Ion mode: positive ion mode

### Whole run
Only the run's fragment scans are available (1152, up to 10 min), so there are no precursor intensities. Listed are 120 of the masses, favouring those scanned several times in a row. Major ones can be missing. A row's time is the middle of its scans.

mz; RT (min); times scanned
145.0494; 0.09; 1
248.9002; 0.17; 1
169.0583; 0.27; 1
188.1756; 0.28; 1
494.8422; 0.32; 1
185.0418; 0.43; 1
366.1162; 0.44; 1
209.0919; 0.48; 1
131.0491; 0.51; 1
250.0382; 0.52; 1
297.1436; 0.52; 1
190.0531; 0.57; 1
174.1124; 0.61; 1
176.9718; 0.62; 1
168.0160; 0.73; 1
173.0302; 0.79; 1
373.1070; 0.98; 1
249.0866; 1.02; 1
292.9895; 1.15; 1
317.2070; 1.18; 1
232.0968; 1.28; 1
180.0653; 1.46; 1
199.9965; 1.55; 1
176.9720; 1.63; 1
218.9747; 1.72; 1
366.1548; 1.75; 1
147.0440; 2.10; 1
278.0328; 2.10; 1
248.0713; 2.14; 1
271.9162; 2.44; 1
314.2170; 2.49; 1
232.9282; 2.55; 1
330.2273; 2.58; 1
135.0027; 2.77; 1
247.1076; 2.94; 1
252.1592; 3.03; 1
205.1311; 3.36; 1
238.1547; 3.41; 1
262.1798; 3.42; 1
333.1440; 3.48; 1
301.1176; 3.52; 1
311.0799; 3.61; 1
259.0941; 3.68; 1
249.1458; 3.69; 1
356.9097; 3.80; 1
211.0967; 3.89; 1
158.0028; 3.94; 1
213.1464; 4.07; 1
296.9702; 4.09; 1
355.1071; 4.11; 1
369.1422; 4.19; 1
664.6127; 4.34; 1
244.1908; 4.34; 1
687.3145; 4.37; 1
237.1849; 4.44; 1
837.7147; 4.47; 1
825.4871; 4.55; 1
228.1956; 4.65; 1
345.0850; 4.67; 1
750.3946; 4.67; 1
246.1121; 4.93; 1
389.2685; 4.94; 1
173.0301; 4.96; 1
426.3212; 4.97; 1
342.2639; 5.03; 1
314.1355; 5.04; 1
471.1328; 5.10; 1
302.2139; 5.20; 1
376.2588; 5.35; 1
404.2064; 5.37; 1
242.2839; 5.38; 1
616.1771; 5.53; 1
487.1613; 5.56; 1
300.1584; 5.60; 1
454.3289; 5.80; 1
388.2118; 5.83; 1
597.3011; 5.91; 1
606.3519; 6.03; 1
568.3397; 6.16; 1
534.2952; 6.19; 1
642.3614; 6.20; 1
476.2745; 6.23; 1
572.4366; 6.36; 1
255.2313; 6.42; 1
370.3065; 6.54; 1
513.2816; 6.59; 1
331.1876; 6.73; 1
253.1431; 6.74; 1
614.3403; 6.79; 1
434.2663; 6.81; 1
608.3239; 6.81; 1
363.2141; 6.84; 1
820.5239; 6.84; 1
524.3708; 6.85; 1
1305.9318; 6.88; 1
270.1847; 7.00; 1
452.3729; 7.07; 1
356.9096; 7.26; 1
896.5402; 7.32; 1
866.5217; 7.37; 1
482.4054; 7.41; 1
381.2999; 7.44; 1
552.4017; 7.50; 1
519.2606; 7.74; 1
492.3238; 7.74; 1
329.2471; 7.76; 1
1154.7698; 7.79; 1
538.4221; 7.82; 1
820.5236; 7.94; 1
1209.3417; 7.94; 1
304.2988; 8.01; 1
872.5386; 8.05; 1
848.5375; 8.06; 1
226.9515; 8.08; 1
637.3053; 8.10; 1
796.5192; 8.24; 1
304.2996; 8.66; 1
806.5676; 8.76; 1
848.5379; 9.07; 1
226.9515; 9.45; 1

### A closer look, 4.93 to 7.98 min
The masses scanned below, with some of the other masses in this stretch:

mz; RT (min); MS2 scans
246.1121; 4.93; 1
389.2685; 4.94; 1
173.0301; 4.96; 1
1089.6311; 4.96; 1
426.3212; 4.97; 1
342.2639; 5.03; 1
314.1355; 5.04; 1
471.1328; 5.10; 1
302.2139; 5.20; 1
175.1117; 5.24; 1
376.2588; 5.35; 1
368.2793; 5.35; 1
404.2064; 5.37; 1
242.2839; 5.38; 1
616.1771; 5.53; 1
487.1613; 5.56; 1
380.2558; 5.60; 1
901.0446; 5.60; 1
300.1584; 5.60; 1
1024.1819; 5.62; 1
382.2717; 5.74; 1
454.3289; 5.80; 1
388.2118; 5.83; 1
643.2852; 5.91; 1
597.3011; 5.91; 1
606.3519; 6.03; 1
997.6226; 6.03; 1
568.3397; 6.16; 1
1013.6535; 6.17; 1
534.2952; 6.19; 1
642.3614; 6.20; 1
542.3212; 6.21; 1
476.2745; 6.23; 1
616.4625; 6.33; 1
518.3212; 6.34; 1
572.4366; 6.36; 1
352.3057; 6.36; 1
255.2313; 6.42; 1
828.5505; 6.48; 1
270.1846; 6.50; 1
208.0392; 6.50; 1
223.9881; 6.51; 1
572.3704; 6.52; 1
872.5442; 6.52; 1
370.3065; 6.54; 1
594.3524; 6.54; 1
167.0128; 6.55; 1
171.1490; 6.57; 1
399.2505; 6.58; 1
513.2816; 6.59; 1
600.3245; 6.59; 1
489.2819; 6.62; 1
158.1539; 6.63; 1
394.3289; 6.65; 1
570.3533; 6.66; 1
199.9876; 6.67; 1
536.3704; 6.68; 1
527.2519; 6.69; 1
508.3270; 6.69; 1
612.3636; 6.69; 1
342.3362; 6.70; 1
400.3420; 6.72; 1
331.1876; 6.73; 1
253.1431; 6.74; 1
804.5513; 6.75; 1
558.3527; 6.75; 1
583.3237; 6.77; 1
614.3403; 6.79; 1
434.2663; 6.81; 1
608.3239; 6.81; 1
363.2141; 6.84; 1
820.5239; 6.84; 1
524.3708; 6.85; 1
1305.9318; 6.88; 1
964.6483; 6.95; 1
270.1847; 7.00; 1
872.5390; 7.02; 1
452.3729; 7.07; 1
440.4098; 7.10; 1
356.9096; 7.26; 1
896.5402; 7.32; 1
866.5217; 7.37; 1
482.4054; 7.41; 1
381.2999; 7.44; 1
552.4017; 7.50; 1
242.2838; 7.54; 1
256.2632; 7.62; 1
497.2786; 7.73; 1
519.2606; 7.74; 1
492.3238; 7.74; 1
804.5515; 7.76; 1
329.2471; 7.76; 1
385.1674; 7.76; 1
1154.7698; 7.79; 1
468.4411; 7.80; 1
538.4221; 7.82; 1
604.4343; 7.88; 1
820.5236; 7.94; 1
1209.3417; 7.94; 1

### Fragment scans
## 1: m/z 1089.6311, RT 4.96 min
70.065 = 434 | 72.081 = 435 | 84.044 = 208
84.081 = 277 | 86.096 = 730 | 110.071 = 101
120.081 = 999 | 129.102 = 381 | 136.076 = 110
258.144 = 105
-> Fragments with one fitting formula: 136.076 C8H10NO+, 129.102 C6H13N2O+, 120.081 C8H10N+, 110.071 C5H8N3+, 86.096 C5H12N+, 84.081 C5H10N+, 84.044 C4H6NO+, 72.081 C4H10N+, 70.065 C4H8N+. No formula scored well. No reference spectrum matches.

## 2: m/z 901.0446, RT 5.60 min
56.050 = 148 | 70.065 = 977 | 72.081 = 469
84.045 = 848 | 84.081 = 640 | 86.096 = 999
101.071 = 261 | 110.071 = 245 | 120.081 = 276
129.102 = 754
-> Fragments with one fitting formula: 129.102 C6H13N2O+, 120.081 C8H10N+, 110.071 C5H8N3+, 101.071 C4H9N2O+, 86.096 C5H12N+, 84.081 C5H10N+, 84.045 C4H6NO+, 72.081 C4H10N+, 70.065 C4H8N+, 56.050 C3H6N+. No formula scored well. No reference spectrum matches.

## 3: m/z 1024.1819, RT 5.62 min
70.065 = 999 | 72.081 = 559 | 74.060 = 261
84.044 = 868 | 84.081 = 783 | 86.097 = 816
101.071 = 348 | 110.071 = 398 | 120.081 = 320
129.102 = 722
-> Fragments with one fitting formula: 129.102 C6H13N2O+, 120.081 C8H10N+, 110.071 C5H8N3+, 101.071 C4H9N2O+, 86.097 C5H12N+, 84.081 C5H10N+, 84.044 C4H6NO+, 74.060 C3H8NO+, 72.081 C4H10N+, 70.065 C4H8N+. No formula scored well. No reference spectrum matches.

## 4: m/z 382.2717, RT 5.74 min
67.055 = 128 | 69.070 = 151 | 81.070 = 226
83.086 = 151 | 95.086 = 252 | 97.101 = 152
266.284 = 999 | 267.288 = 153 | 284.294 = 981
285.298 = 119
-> [M+H]+ of SPBP 18:0;O2, C18H40NO5P. (p = 0.92).
Assigned peaks: 67.055 = C5H7+ | 69.070 = C5H9+ | 81.070 = C6H9+ | 83.086 = C6H11+ | 95.086 = C7H11+ | 97.101 = C7H13+ | 284.294 = C18H38NO+ (H3PO4 lost)

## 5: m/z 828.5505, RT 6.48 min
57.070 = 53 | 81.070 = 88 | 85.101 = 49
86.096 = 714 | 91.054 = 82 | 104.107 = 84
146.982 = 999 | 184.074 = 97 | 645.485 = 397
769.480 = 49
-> Likely formula C46H80NO8P ([M+Na]+, ion C46H80NNaO8P+). (p = 0.82).
Assigned peaks: 57.070 = C4H9+ | 81.070 = C6H9+ | 85.101 = C6H13+ | 86.096 = C5H12N+ | 91.054 = C7H7+ | 104.107 = C5H14NO+ | 146.982 = C2H5NaO4P+ | 769.480 = C43H71NaO8P+ (C3H9N lost)

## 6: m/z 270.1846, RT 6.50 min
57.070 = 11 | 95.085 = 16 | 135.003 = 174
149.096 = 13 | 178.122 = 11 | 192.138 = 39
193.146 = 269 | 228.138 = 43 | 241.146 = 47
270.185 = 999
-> Best ion formula, uncertain: C18H24NO+. This scan alone may not settle the call. (p = 0.83).
Assigned peaks: 57.070 = C4H9+ | 95.085 = C7H11+ | 149.096 = C10H13O+ | 178.122 = C11H16NO+ (C7H8 lost) | 192.138 = C12H18NO+ (C6H6 lost) | 193.146 = C12H19NO+• | 228.138 = C15H18NO+ (C3H6 lost) | 241.146 = C16H19NO+• | 270.185 = C18H24NO+ precursor

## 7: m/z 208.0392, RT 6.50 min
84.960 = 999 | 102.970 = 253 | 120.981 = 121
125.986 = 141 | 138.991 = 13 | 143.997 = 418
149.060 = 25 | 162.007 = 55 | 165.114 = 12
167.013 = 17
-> Reads as calcium adduct ion (CaC7H10N3O2+). (p = 0.80)

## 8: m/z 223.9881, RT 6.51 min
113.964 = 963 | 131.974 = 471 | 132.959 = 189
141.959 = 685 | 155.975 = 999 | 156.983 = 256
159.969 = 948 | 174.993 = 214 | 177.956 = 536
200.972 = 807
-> Reads as inorganic or metal-containing ion. (p = 0.80)

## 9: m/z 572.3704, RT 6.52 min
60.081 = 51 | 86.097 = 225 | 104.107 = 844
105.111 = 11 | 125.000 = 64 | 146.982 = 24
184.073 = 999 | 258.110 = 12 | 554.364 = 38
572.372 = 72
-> [M+H]+ of LPC 22:4, C30H54NO7P. (p = 0.97).
Assigned peaks: 60.081 = C3H10N+ | 86.097 = C5H12N+ | 104.107 = C5H14NO+ | 125.000 = C2H6O4P+ | 184.073 = C5H15NO4P+ | 572.372 = C30H55NO7P+ precursor

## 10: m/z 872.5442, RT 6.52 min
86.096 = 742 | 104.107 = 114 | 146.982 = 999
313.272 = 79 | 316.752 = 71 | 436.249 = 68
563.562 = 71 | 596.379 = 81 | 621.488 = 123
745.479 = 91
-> Fragments with one fitting formula: 104.107 C5H14NO+, 86.096 C5H12N+. No formula scored well. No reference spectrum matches.

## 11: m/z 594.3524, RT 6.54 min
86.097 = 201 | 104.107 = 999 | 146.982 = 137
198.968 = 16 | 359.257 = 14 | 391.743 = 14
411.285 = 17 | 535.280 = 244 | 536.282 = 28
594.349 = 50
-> Comes out with scan 9, and the two masses fit one molecule, C30H54NO7P, as [M+H]+ there and [M+Na]+ here. A weak lead: LPC 22:4, C30H54NO7P, [M+Na]+. (p = 0.62).
Assigned peaks: 86.097 = C5H12N+ | 104.107 = C5H14NO+ | 146.982 = C2H5NaO4P+ | 535.280 = C27H45NaO7P+ (C3H9N lost) | 594.349 = C30H54NNaO7P+ precursor

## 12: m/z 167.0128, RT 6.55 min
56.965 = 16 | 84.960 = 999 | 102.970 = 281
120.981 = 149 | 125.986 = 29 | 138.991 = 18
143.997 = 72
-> Reads as inorganic or metal-containing ion. (p = 0.80)

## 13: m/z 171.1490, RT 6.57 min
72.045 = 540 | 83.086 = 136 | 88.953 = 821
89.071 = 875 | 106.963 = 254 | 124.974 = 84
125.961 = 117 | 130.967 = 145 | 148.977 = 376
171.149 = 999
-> Likely formula C9H18N2O ([M+H]+, ion C9H19N2O+).

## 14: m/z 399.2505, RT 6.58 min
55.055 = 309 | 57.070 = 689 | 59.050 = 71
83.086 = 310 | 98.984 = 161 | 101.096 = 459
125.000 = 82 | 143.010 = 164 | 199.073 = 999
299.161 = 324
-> Likely Tri(butoxyethyl)phosphate, CCCCOCCOP(=O)(OCCOCCCC)OCCOCCCC (C18H39O7P, [M+H]+). (p = 0.86). Class: Organic phosphoric acids and derivatives.
Chance of each structure for C18H39O7P [M+H]+: Tri(butoxyethyl)phosphate, CCCCOCCOP(=O)(OCCOCCCC)OCCOCCCC 0.86 | none of these 0.14
Assigned peaks: 55.055 = C4H7+ | 57.070 = C4H9+ from *CCCC | 59.050 = C3H7O+ | 83.086 = C6H11+ | 98.984 = H4O4P+ | 101.096 = C6H13O+ from *CCOCCCC | 125.000 = C2H6O4P+ | 143.010 = C2H8O5P+ | 199.073 = C6H16O5P+ | 299.161 = C12H28O6P+ from *OP(=O)(OCCOCCCC)OCCOCCCC

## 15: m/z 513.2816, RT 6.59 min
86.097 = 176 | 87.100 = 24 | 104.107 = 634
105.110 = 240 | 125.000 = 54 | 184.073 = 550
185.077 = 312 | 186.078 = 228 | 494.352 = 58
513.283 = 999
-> Fragments with one fitting formula: 104.107 C5H14NO+, 86.097 C5H12N+. No formula scored well. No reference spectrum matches.

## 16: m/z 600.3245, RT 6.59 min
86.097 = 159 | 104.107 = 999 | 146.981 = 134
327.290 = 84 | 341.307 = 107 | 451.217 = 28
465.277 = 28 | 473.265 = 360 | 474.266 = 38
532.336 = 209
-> Fragments with one fitting formula: 104.107 C5H14NO+, 86.097 C5H12N+. No formula scored well. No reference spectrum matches.

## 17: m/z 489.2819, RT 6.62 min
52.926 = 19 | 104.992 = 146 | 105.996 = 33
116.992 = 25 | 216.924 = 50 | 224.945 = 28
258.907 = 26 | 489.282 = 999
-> Best ion formula, uncertain: C26H42NaO7+. Another ion of the same compound would help confirm this.

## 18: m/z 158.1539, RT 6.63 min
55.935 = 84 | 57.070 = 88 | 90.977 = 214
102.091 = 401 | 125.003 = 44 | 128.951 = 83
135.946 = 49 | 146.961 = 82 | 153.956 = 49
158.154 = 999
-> Likely formula C9H19NO ([M+H]+, ion C9H20NO+).

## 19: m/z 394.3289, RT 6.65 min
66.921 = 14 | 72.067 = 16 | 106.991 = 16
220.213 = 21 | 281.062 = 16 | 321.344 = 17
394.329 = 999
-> Ion formula C22H45NNaO3+; adduct and structure open. Another ion of the same compound would help confirm this.

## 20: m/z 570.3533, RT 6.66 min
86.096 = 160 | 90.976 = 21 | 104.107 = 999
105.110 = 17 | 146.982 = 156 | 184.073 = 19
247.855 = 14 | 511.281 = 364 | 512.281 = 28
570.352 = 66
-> A weak lead: LPC 20:2, C28H54NO7P, [M+Na]+. (p = 0.54).
Assigned peaks: 86.096 = C5H12N+ | 104.107 = C5H14NO+ | 146.982 = C2H5NaO4P+ | 511.281 = C25H45NaO7P+ (C3H9N lost) | 570.352 = C28H54NNaO7P+ precursor

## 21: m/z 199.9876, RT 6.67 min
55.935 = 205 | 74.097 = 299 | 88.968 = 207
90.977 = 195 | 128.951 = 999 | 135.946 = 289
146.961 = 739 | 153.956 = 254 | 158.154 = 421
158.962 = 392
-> Reads as inorganic or metal-containing ion. (p = 0.80)

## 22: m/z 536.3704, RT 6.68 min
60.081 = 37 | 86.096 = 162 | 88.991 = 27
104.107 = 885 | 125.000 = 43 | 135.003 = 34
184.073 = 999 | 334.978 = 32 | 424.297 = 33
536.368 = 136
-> Level 3: LPC 19:1 | C27H54NO7P | [M+H]+.
Assigned peaks: 86.096 = C5H12N+ | 104.107 = C5H14NO+ | 125.000 = C2H6O4P+ | 184.073 = C5H15NO4P+ | 536.368 = C27H55NO7P+ precursor

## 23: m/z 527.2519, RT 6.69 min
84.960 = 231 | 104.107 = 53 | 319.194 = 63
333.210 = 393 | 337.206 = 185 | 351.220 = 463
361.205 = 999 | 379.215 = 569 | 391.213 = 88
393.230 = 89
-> Mass differences fit C6H8O6 to 351.220. Fragments with one fitting formula: 104.107 C5H14NO+. No formula scored well. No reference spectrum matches.

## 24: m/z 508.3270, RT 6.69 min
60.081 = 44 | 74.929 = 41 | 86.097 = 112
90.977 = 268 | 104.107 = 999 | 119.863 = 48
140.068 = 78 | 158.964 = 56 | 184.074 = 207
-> Best ion formula, uncertain: C28H46NO7+. This scan alone may not settle the call. (p = 0.87).
Assigned peaks: 60.081 = C3H10N+ | 86.097 = C5H12N+ | 104.107 = C5H14NO+

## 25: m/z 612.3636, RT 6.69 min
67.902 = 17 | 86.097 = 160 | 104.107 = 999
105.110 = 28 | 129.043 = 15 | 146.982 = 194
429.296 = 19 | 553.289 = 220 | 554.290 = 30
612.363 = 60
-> Probably PC 22:2, C30H56NO8P, as [M+Na]+. (p = 0.88).
Assigned peaks: 86.097 = C5H12N+ | 104.107 = C5H14NO+ | 146.982 = C2H5NaO4P+ | 553.289 = C27H47NaO8P+ (C3H9N lost) | 612.363 = C30H56NNaO8P+ precursor

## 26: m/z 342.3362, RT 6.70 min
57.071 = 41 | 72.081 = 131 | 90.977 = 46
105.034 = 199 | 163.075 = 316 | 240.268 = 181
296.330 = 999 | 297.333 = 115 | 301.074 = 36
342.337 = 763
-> [M+H]+ of C21H43NO2; a weak lead is 2-(hexadecylamino)-3-methylbutanoic acid, CCCCCCCCCCCCCCCCNC(C(=O)O)C(C)C or something close to it. (p = 0.69). Class: Carboxylic acids and derivatives.
Assigned peaks: 57.071 = C4H9+ | 72.081 = C4H10N+ | 240.268 = C16H34N+ | 296.330 = C20H42N+ (CH2O2 lost) | 342.337 = C21H44NO2+ precursor

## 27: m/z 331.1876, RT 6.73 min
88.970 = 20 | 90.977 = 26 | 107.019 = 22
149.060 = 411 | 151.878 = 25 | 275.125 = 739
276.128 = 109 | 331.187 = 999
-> Best ion formula, uncertain: C18H28NaO4+. This scan alone may not settle the call. (p = 0.88).
Assigned peaks: 149.060 = C9H9O2+ | 275.125 = C14H20NaO4+ (C4H8 lost) | 331.187 = C18H28NaO4+ precursor

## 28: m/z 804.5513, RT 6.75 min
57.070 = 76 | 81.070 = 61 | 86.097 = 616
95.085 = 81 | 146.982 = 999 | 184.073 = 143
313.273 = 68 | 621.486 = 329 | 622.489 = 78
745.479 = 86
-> A weak lead: PC 36:4, C44H80NO8P, [M+Na]+. (p = 0.59).
Assigned peaks: 57.070 = C4H9+ | 81.070 = C6H9+ | 86.097 = C5H12N+ | 95.085 = C7H11+ | 146.982 = C2H5NaO4P+ | 313.273 = C19H37O3+ | 745.479 = C41H71NaO8P+ (C3H9N lost)

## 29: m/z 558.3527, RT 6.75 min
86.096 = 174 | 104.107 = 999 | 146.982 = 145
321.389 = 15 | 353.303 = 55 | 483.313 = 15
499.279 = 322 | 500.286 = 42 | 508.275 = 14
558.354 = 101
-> Elutes with scan 22, and the two masses fit one molecule, C27H54NO7P, as [M+H]+ there and [M+Na]+ here. A weak lead: LPC 19:1, C27H54NO7P, [M+Na]+. (p = 0.51).
Assigned peaks: 86.096 = C5H12N+ | 104.107 = C5H14NO+ | 146.982 = C2H5NaO4P+ | 353.303 = C20H42NaO3+ | 499.279 = C24H45NaO7P+ (C3H9N lost) | 558.354 = C27H54NNaO7P+ precursor

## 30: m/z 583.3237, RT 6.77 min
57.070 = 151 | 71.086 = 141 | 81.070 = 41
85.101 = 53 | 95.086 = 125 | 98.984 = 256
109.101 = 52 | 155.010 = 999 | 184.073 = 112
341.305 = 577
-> Probably LPI 18:0, C27H53O12P, as [M+H-H2O]+. (p = 0.81).
Assigned peaks: 57.070 = C4H9+ | 71.086 = C5H11+ | 81.070 = C6H9+ | 85.101 = C6H13+ | 95.086 = C7H11+ | 98.984 = H4O4P+ | 109.101 = C8H13+ | 155.010 = C3H8O5P+ | 341.305 = C21H41O3+

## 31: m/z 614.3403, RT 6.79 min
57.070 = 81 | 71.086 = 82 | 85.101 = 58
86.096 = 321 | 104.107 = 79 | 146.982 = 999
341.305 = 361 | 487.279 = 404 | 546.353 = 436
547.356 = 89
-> Fragments with one fitting formula: 104.107 C5H14NO+, 86.096 C5H12N+, 85.101 C6H13+, 71.086 C5H11+, 57.070 C4H9+. No formula scored well. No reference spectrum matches.

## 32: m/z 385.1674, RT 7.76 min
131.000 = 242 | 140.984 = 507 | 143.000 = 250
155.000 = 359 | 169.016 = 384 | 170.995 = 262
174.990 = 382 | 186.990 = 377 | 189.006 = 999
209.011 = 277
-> Reads as nickel adduct ion (NiC14H35N2O4S+). (p = 0.56)

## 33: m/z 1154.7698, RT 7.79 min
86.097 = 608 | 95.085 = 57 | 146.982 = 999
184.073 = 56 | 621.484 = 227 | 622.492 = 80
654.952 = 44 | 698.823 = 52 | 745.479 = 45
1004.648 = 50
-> Fragments with one fitting formula: 95.085 C7H11+, 86.097 C5H12N+. No formula scored well. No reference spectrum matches.

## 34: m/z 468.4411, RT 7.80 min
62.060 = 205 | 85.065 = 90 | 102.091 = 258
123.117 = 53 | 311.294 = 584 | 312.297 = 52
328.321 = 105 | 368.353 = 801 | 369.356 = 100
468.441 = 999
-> Likely CCCCCCCCCCCCCCCCCC(=O)OCCN1C(C)(C)CC(O)CC1(C)C or a close isomer (C29H57NO3, [M+H]+). (p = 0.72).
Assigned peaks: 62.060 = C2H8NO+ | 85.065 = C5H9O+ | 102.091 = C5H12NO+ | 123.117 = C9H15+ | 311.294 = C20H39O2+ | 328.321 = C20H42NO2+ | 368.353 = C23H46NO2+ | 468.441 = C29H58NO3+ precursor

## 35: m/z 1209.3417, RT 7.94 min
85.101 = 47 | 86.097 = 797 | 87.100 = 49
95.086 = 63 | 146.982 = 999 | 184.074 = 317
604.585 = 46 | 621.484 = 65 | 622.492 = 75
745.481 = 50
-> Fragments with one fitting formula: 95.086 C7H11+, 86.097 C5H12N+. No formula scored well. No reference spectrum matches.

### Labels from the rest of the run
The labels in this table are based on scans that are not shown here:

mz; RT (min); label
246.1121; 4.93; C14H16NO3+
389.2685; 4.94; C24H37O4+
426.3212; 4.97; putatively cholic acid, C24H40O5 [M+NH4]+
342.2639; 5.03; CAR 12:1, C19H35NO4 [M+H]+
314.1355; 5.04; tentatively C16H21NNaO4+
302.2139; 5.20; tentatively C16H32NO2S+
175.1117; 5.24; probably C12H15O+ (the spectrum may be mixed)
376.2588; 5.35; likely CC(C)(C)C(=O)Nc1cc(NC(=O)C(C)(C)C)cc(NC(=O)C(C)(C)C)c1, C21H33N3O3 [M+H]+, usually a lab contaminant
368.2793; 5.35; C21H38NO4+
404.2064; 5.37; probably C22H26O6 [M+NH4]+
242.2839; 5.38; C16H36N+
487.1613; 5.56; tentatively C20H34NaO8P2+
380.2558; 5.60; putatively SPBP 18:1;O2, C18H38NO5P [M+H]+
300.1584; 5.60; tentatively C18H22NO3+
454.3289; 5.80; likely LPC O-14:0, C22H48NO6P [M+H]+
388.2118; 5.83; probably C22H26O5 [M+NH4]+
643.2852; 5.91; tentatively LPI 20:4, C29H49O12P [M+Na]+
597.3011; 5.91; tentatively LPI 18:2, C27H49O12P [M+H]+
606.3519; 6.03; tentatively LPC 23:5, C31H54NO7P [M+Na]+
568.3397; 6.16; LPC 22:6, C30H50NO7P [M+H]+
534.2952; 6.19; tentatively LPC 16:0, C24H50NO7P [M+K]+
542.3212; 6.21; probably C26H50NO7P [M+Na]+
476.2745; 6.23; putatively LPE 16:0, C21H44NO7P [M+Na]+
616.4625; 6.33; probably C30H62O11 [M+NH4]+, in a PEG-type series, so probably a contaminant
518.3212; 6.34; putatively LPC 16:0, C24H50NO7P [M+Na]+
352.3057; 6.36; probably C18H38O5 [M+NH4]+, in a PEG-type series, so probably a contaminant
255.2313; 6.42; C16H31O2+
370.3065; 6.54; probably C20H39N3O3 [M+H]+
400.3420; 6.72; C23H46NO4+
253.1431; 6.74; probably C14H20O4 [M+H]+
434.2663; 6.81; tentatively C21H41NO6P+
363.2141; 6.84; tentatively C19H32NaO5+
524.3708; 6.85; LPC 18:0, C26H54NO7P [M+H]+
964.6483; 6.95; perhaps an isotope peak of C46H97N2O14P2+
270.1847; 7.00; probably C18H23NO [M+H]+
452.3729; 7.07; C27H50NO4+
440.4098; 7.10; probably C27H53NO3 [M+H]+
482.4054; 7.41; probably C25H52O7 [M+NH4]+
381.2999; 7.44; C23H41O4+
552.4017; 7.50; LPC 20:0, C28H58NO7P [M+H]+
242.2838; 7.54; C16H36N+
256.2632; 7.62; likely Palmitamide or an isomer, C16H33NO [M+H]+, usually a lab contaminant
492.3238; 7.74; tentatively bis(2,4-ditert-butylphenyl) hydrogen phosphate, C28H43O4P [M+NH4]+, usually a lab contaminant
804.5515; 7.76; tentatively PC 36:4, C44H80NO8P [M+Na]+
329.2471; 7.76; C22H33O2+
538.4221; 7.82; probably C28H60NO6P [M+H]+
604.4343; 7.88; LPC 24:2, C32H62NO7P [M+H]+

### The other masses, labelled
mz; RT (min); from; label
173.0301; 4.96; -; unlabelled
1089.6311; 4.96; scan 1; unlabelled
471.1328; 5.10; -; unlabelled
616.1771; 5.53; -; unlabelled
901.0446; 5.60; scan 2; unlabelled
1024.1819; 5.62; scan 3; unlabelled
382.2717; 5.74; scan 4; SPBP 18:0;O2, C18H40NO5P [M+H]+
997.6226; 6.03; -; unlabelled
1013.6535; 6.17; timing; probably [2M+Na]+ of the molecule that gives 534.2952 (tentatively LPC 16:0)
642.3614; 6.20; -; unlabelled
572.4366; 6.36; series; likely a PEG-type polymer or detergent, one of a series with steps of C2H4O
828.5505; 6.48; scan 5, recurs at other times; probably C46H80NO8P [M+Na]+ (perhaps background, or a peak's tail)
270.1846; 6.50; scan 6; tentatively C18H24NO+
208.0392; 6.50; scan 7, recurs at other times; probably a calcium adduct ion (perhaps background, or a peak's tail)
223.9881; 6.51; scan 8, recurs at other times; probably an inorganic or metal-containing ion (perhaps background, or a peak's tail)
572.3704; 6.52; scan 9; LPC 22:4, C30H54NO7P [M+H]+
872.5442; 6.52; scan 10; unlabelled
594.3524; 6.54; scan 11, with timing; probably [M+Na]+ of the molecule that gives 572.3704 (LPC 22:4)
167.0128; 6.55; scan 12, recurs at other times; probably an inorganic or metal-containing ion (perhaps background, or a peak's tail)
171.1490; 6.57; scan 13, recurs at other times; probably C9H18N2O [M+H]+ (perhaps background, or a peak's tail)
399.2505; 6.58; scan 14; likely Tri(butoxyethyl)phosphate, C18H39O7P [M+H]+, usually a lab contaminant
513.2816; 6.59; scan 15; unlabelled
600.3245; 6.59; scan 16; unlabelled
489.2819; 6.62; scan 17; tentatively C26H42NaO7+
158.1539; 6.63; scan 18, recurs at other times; probably C9H19NO [M+H]+ (perhaps background, or a peak's tail)
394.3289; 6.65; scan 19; probably C22H45NNaO3+
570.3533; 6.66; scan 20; tentatively LPC 20:2, C28H54NO7P [M+Na]+
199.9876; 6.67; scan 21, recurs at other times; probably an inorganic or metal-containing ion (perhaps background, or a peak's tail)
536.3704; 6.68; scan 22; LPC 19:1, C27H54NO7P [M+H]+
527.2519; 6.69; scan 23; unlabelled
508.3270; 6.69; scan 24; tentatively C28H46NO7+
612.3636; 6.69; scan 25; likely PC 22:2, C30H56NO8P [M+Na]+
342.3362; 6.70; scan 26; tentatively 2-(hexadecylamino)-3-methylbutanoic acid or an isomer, C21H43NO2 [M+H]+
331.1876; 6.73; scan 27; tentatively C18H28NaO4+
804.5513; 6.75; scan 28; tentatively PC 36:4, C44H80NO8P [M+Na]+
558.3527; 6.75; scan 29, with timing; probably [M+Na]+ of the molecule that gives 536.3704 (LPC 19:1)
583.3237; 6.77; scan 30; likely LPI 18:0, C27H53O12P [M+H-H2O]+
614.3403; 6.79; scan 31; unlabelled
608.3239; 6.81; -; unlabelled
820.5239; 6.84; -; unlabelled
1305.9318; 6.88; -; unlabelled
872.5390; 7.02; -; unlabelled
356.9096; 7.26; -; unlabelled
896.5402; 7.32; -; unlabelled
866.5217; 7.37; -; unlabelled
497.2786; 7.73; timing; probably [M+Na]+ of the molecule that gives 492.3238 (C28H43O4P), usually a lab contaminant
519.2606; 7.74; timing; probably [M+2Na-H]+ of the molecule that gives 492.3238 (C28H43O4P), usually a lab contaminant
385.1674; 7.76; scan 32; probably a nickel adduct ion
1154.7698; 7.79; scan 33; unlabelled
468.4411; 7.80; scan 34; likely CCCCCCCCCCCCCCCCCC(=O)OCCN1C(C)(C)CC(O)CC1(C)C or an isomer, C29H57NO3 [M+H]+, usually a lab contaminant
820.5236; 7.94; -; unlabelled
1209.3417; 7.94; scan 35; unlabelled

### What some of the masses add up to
- At 6.19 min, 2 masses probably come from one molecule, tentatively LPC 16:0 (C24H50NO7P): 534.2952 [M+K]+ and 1013.6535 [2M+Na]+.
- At 6.52 min, 2 masses probably come from one molecule, LPC 22:4 (C30H54NO7P): 572.3704 [M+H]+ and 594.3524 [M+Na]+.
- At 6.68 min, 2 masses probably come from one molecule, LPC 19:1 (C27H54NO7P): 536.3704 [M+H]+ and 558.3527 [M+Na]+.
- At 7.74 min, 3 masses probably come from one molecule, tentatively bis(2,4-ditert-butylphenyl) hydrogen phosphate (C28H43O4P), usually a lab contaminant: 492.3238 [M+NH4]+, 497.2786 [M+Na]+ and 519.2606 [M+2Na-H]+.